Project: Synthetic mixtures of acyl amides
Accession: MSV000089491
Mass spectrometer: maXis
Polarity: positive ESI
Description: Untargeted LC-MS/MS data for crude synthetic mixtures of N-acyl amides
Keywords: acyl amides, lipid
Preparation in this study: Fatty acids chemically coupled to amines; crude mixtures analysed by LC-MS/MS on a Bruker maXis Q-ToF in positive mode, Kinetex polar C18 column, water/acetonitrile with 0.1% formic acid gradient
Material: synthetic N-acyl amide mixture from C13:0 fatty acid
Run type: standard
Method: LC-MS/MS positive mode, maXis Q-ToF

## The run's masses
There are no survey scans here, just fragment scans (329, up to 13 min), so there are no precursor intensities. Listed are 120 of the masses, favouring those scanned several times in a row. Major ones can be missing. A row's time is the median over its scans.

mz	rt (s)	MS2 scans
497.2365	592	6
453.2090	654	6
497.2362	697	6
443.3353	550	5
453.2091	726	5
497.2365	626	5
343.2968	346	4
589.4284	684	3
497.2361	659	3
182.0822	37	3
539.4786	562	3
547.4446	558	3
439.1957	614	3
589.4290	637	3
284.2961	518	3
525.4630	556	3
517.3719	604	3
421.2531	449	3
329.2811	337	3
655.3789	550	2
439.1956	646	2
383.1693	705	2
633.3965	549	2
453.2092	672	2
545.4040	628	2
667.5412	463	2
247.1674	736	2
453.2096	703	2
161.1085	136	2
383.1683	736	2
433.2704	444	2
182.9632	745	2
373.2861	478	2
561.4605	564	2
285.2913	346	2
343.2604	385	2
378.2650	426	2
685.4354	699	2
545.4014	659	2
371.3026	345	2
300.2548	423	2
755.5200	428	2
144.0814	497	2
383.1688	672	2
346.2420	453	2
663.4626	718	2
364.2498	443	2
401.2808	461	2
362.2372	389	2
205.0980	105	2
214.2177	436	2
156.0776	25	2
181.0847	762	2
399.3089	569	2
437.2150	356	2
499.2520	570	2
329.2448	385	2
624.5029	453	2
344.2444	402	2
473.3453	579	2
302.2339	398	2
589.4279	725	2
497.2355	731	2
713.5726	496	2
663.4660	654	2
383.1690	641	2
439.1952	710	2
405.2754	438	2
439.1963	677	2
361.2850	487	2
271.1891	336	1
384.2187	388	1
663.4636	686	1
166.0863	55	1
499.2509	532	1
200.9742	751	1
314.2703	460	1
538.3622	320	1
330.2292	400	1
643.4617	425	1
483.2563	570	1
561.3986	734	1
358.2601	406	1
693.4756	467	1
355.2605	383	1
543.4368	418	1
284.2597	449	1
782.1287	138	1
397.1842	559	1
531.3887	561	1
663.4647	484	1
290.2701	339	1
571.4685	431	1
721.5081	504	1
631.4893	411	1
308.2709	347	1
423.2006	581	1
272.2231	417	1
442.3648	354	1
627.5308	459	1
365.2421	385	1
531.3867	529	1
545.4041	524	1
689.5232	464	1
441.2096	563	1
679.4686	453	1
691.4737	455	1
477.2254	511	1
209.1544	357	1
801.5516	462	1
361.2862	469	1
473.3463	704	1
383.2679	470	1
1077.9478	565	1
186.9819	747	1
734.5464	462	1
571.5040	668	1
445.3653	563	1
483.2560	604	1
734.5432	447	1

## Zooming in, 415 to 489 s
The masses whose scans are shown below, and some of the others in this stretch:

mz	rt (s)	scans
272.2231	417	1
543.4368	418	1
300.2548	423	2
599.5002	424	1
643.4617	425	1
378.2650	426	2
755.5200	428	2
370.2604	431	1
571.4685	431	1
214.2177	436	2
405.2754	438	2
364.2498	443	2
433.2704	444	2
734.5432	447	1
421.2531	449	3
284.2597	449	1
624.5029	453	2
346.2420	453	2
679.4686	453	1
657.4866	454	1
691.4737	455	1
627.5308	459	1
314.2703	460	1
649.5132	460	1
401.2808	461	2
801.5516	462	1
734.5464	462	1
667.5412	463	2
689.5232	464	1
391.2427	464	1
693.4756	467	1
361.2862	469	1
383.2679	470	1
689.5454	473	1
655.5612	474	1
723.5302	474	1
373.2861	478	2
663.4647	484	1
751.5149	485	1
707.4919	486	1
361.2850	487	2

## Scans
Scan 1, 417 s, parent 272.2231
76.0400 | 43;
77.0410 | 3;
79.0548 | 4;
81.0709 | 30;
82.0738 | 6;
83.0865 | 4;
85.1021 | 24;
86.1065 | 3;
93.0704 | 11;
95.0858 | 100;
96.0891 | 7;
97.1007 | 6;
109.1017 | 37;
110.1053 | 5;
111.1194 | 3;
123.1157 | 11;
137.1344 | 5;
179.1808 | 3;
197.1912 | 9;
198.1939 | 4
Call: Assigned product ions: 109.1017 C8H13+, 95.0858 C7H11+, 81.0709 C6H9+, 76.0400 C2H6NO2+. The ion is C15H30NO3+.

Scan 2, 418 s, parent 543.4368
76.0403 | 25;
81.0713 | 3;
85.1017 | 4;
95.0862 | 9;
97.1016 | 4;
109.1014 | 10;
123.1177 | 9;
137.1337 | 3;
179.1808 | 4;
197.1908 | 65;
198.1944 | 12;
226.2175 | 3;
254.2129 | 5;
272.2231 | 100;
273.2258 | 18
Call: Possibly a dimer of the ion at 272.2231. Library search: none. Formula: undetermined. By mass alone: 123.1177 C9H15+, 109.1014 C8H13+, 95.0862 C7H11+, 76.0403 C2H6NO2+.

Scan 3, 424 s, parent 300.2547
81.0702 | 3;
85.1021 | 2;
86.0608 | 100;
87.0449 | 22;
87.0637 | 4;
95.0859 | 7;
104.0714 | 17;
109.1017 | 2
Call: Fragments: 104.0714 C4H10NO2+, 87.0449 C4H7O2+, 86.0608 C4H8NO+. The ion is C17H34NO3+.

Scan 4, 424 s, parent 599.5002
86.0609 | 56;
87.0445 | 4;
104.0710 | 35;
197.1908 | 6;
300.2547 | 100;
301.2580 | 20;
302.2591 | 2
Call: Possibly a dimer of the ion at 300.2547. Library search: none. Ranked ion formulas (unconfirmed): C34H67N2O6+ 0.27. By mass alone: 104.0710 C4H10NO2+, 86.0609 C4H8NO+.

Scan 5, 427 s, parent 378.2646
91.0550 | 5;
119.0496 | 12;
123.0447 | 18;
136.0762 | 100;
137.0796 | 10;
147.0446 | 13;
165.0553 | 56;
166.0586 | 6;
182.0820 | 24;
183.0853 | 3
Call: Characteristic ions: 136.0762 tyrosine immonium. Level 2: Tyr-C13:0 | C22H35NO4 | [M+H]+ | CCCCCCCCCCCCC(=O)NC(Cc1ccc(O)cc1)C(=O)O The spectrum does not place double bonds or branches.

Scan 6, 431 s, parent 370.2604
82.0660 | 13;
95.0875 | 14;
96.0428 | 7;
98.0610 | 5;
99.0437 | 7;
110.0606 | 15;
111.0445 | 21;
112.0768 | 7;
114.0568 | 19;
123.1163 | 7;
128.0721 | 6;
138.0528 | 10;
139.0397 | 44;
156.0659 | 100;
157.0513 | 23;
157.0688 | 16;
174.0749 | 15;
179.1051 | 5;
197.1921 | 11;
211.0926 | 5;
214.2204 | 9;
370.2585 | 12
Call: Fragments: 156.0659 C7H10NO3+, 139.0397 C7H7O3+. Best ion formula, uncertain: C20H36NO5+.

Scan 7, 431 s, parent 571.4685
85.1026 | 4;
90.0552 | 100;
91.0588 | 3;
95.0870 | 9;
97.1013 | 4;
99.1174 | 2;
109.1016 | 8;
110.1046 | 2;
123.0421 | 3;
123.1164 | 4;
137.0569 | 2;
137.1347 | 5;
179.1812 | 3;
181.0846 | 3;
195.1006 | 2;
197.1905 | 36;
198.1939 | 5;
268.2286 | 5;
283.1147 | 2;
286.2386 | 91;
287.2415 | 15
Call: Possibly a dimer of the ion at 286.2386. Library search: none. Ranked ion formulas (unconfirmed): C32H63N2O6+ 0.14. By mass alone: 109.1016 C8H13+, 90.0552 C3H8NO2+.

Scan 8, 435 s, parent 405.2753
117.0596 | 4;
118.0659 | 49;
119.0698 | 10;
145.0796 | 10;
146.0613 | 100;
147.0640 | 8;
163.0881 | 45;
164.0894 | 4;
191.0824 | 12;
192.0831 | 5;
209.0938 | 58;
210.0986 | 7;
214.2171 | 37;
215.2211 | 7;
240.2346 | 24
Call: Best ion formula, uncertain: C21H38N2NaO4+. A better scan would help confirm this.

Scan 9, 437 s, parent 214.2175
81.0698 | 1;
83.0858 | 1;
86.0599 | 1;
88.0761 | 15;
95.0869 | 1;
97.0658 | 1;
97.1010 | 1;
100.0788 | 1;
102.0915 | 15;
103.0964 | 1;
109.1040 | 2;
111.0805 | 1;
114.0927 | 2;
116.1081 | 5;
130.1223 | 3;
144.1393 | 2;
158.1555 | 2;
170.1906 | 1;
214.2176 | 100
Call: Assigned product ions: 158.1555 C9H20NO+, 144.1393 C8H18NO+, 116.1081 C6H14NO+, 114.0927 C6H12NO+, 102.0915 C5H12NO+, 88.0761 C4H10NO+. The ion is C13H28NO+.

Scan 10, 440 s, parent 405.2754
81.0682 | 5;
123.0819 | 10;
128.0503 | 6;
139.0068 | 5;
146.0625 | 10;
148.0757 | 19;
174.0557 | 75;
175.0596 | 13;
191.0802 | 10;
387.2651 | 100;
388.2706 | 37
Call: Best ion formula, uncertain: C23H37N2O4+.

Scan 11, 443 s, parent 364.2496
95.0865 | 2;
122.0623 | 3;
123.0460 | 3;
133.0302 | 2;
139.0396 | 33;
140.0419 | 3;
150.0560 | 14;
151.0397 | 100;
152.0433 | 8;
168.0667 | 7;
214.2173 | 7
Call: Assigned product ions: 151.0397 C8H7O3+, 139.0396 C7H7O3+. The ion is C21H34NO4+.

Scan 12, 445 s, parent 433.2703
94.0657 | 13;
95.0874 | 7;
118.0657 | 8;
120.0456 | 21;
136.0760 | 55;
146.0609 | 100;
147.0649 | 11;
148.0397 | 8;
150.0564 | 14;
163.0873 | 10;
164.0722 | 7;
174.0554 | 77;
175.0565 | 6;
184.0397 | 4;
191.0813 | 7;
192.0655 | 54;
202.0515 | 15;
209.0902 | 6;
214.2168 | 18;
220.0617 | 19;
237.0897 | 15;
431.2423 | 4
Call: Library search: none. Formula: undetermined. By mass alone: 118.0657 C8H8N+, 94.0657 C6H8N+.

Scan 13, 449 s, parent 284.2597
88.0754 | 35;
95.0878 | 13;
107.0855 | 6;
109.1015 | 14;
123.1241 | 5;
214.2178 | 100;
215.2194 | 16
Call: Peaks explained: 214.2178 C13H28NO+, 109.1015 C8H13+, 88.0754 C4H10NO+. C17H34NO2+; most likely C17H33NO2 as [M+H]+. No structure assigned.
Possible structures for C17H33NO2 [M+H]+ (probability): N-(12-oxotridecyl)butanamide, CCCC(=O)NCCCCCCCCCCCC(C)=O, p=0.20; N-(4-oxobutyl)tridecanamide, CCCCCCCCCCCCC(=O)NCCCC=O, p=0.12; none of these, p=0.68

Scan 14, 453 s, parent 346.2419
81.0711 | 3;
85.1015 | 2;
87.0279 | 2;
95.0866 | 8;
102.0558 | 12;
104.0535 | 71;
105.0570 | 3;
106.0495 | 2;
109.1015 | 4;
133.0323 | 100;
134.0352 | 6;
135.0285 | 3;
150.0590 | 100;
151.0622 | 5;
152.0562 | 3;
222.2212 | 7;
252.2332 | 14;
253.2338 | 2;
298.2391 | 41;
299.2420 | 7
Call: Assigned product ions: 298.2391 C17H32NO3+, 150.0590 C5H12NO2S+, 133.0323 C5H9O2S+, 104.0535 C4H10NS+. C18H36NO3S+; most likely C18H35NO3S as [M+H]+. No structure assigned.
Possible structures for C18H35NO3S [M+H]+ (probability): Met-C13:0, CCCCCCCCCCCCC(=O)NC(CCSC)C(=O)O (in silico), p=0.11; none of these, p=0.89

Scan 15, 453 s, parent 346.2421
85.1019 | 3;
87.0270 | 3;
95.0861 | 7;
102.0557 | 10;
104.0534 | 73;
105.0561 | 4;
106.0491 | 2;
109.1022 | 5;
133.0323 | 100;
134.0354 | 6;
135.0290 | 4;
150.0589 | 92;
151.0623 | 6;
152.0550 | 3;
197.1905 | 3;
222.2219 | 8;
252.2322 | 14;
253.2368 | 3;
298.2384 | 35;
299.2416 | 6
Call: C18H36NO3S+; most likely C18H35NO3S as [M+H]+. No structure assigned.
Possible structures for C18H35NO3S [M+H]+ (probability): Met-C13:0, CCCCCCCCCCCCC(=O)NC(CCSC)C(=O)O (in silico), p=0.11; none of these, p=0.89

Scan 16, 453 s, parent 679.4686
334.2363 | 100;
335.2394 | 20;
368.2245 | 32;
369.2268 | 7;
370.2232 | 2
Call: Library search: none. Ranked ion formulas (unconfirmed): C39H64N2NaO6+ 0.13.

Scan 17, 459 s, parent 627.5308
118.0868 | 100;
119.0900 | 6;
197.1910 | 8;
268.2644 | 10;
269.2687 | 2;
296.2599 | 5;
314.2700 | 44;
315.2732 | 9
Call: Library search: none. Ranked ion formulas (unconfirmed): C36H71N2O6+ 0.15. By mass alone: 118.0868 C5H12NO2+.

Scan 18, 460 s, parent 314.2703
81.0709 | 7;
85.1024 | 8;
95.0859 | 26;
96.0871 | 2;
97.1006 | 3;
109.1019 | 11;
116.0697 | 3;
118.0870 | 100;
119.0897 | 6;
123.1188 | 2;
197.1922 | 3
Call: Peaks explained: 118.0870 C5H12NO2+, 109.1019 C8H13+, 95.0859 C7H11+, 85.1024 C6H13+, 81.0709 C6H9+. The ion is C18H36NO3+.

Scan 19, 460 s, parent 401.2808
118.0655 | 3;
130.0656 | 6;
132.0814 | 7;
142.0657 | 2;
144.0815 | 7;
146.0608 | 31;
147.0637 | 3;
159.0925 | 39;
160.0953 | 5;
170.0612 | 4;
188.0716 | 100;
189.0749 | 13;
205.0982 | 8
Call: Characteristic ions: 159.0925 tryptophan immonium. [M+H]+ of C24H36N2O3; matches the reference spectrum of CCCCCCCCCCCCC(=O)NC(Cc1c[nH]c2ccccc12)C(=O)O. Chain isomers are possible.

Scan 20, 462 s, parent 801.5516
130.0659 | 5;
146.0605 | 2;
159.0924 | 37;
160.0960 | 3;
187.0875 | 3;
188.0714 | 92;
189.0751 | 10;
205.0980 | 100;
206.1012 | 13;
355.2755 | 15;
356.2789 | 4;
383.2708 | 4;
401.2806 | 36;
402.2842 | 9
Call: Elutes with scan 19, and together they fit one molecule, C24H36N2O3, as [M+H]+ there and [2M+H]+ here. Without that clue: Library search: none. Formula: undetermined. By mass alone: 159.0924 C10H11N2+, 130.0659 C9H8N+. Commonly read as 159.0924 (tryptophan immonium), though other structures fit.

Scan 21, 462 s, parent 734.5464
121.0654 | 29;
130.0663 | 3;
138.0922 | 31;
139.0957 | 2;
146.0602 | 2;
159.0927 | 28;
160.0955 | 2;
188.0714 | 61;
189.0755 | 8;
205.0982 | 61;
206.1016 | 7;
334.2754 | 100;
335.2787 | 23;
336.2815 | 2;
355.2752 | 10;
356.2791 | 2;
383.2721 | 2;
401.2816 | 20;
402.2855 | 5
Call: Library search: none. Formula: undetermined. By mass alone: 159.0927 C10H11N2+, 138.0922 C8H12NO+, 121.0654 C8H9O+. Commonly read as 159.0927 (tryptophan immonium), though other structures fit.

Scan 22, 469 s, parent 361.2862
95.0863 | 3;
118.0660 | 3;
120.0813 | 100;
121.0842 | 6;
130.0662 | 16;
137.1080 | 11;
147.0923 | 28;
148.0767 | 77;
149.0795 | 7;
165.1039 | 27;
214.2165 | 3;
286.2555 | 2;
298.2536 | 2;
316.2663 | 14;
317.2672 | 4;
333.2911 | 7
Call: Assigned product ions: 148.0767 C9H10NO+, 147.0923 C9H11N2+, 120.0813 C8H10N+. C22H37N2O2+; most likely C22H36N2O2 as [M+H]+. No structure assigned.

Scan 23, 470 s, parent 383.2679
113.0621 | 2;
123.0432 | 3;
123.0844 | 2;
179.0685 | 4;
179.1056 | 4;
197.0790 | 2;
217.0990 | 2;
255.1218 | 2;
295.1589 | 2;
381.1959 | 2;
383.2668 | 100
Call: Appears at about the same time as scan 22, and the two masses fit one molecule, C22H36N2O2, as [M+H]+ there and [M+Na]+ here. That would make the ion C22H36N2NaO2+.

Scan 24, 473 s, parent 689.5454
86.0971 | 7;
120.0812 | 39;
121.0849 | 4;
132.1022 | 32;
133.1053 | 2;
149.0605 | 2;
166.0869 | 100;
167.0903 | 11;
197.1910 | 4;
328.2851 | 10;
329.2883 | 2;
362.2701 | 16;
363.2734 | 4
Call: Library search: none. Formula: undetermined. By mass alone: 120.0812 C8H10N+, 86.0971 C5H12N+. Commonly read as 120.0812 (phenylalanine immonium), though other structures fit.

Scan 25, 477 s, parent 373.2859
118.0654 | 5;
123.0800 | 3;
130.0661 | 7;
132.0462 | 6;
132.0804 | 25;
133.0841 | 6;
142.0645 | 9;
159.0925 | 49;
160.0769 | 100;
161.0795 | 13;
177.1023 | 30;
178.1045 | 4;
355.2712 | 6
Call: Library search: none. Ranked ion formulas (unconfirmed): C23H37N2O2+ 0.38. By mass alone: 159.0925 C10H11N2+, 130.0661 C9H8N+, 118.0654 C8H8N+. Commonly read as 159.0925 (tryptophan immonium), though other structures fit.

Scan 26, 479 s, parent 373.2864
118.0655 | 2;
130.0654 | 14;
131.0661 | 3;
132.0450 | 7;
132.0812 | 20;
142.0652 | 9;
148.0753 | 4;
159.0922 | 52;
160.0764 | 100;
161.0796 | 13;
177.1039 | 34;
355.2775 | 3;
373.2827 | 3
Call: Fragments: 177.1039 C10H13N2O+, 160.0764 C10H10NO+, 159.0922 C10H11N2+. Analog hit: C9:0 Serotonin | CCCCCCCCC(=O)NCCc1c[nH]c2ccc(O)cc12 | [M+H]+ | delta +56.0626 | +C4H8. (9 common, 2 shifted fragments) Ion C23H37N2O2+, neutral C23H36N2O2. Suggests C4H8 more (longer chain).

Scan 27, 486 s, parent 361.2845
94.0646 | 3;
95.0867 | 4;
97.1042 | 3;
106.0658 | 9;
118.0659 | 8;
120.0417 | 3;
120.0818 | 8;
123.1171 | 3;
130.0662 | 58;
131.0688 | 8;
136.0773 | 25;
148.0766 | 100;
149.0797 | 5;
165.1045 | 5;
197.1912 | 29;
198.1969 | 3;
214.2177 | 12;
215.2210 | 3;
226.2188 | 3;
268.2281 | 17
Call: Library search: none. Formula: undetermined. By mass alone: 130.0662 C9H8N+, 120.0818 C8H10N+, 118.0659 C8H8N+, 106.0658 C7H8N+. Commonly read as 130.0662 (indole methylene), though other structures fit.

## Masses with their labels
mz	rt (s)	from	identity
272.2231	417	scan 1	C15H30NO3+
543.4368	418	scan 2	unassigned
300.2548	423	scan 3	C17H34NO3+
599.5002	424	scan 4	unassigned
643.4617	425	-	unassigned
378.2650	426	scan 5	putatively Tyr-C13:0 or an isomer, C22H35NO4 [M+H]+
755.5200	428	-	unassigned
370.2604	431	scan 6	tentatively C20H36NO5+
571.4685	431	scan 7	unassigned
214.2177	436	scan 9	C13H28NO+
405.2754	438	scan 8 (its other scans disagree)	tentatively C21H38N2NaO4+
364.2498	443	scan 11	C21H34NO4+
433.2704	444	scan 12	unassigned
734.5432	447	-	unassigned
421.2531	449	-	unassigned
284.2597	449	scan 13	probably C17H33NO2 [M+H]+
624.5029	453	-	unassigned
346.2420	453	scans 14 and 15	probably C18H35NO3S [M+H]+
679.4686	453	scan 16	unassigned
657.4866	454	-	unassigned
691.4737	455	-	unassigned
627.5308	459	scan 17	unassigned
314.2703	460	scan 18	C18H36NO3+
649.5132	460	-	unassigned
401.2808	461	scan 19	putatively CCCCCCCCCCCCC(=O)NC(Cc1c[nH]c2ccccc12)C(=O)O or an isomer, C24H36N2O3 [M+H]+
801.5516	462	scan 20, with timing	probably [2M+H]+ of the molecule that gives 401.2808 (putatively CCCCCCCCCCCCC(=O)NC(Cc1c[nH]c2ccccc12)C(=O)O or an isomer)
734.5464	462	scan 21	unassigned
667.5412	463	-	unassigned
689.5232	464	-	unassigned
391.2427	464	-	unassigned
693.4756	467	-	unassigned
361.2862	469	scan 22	probably C22H36N2O2 [M+H]+
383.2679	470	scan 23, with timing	probably [M+Na]+ of the molecule that gives 361.2862 (C22H36N2O2)
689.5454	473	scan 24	unassigned
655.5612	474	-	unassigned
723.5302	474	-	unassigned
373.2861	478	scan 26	probably C23H36N2O2 [M+H]+
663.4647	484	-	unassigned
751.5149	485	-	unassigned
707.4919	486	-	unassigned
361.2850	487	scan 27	unassigned

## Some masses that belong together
- At 461 s, 2 masses probably come from one molecule, putatively CCCCCCCCCCCCC(=O)NC(Cc1c[nH]c2ccccc12)C(=O)O or an isomer (C24H36N2O3): 401.2808 [M+H]+ and 801.5516 [2M+H]+.
- At 469 s, 2 masses probably come from one molecule, C22H36N2O2: 361.2862 [M+H]+ and 383.2679 [M+Na]+.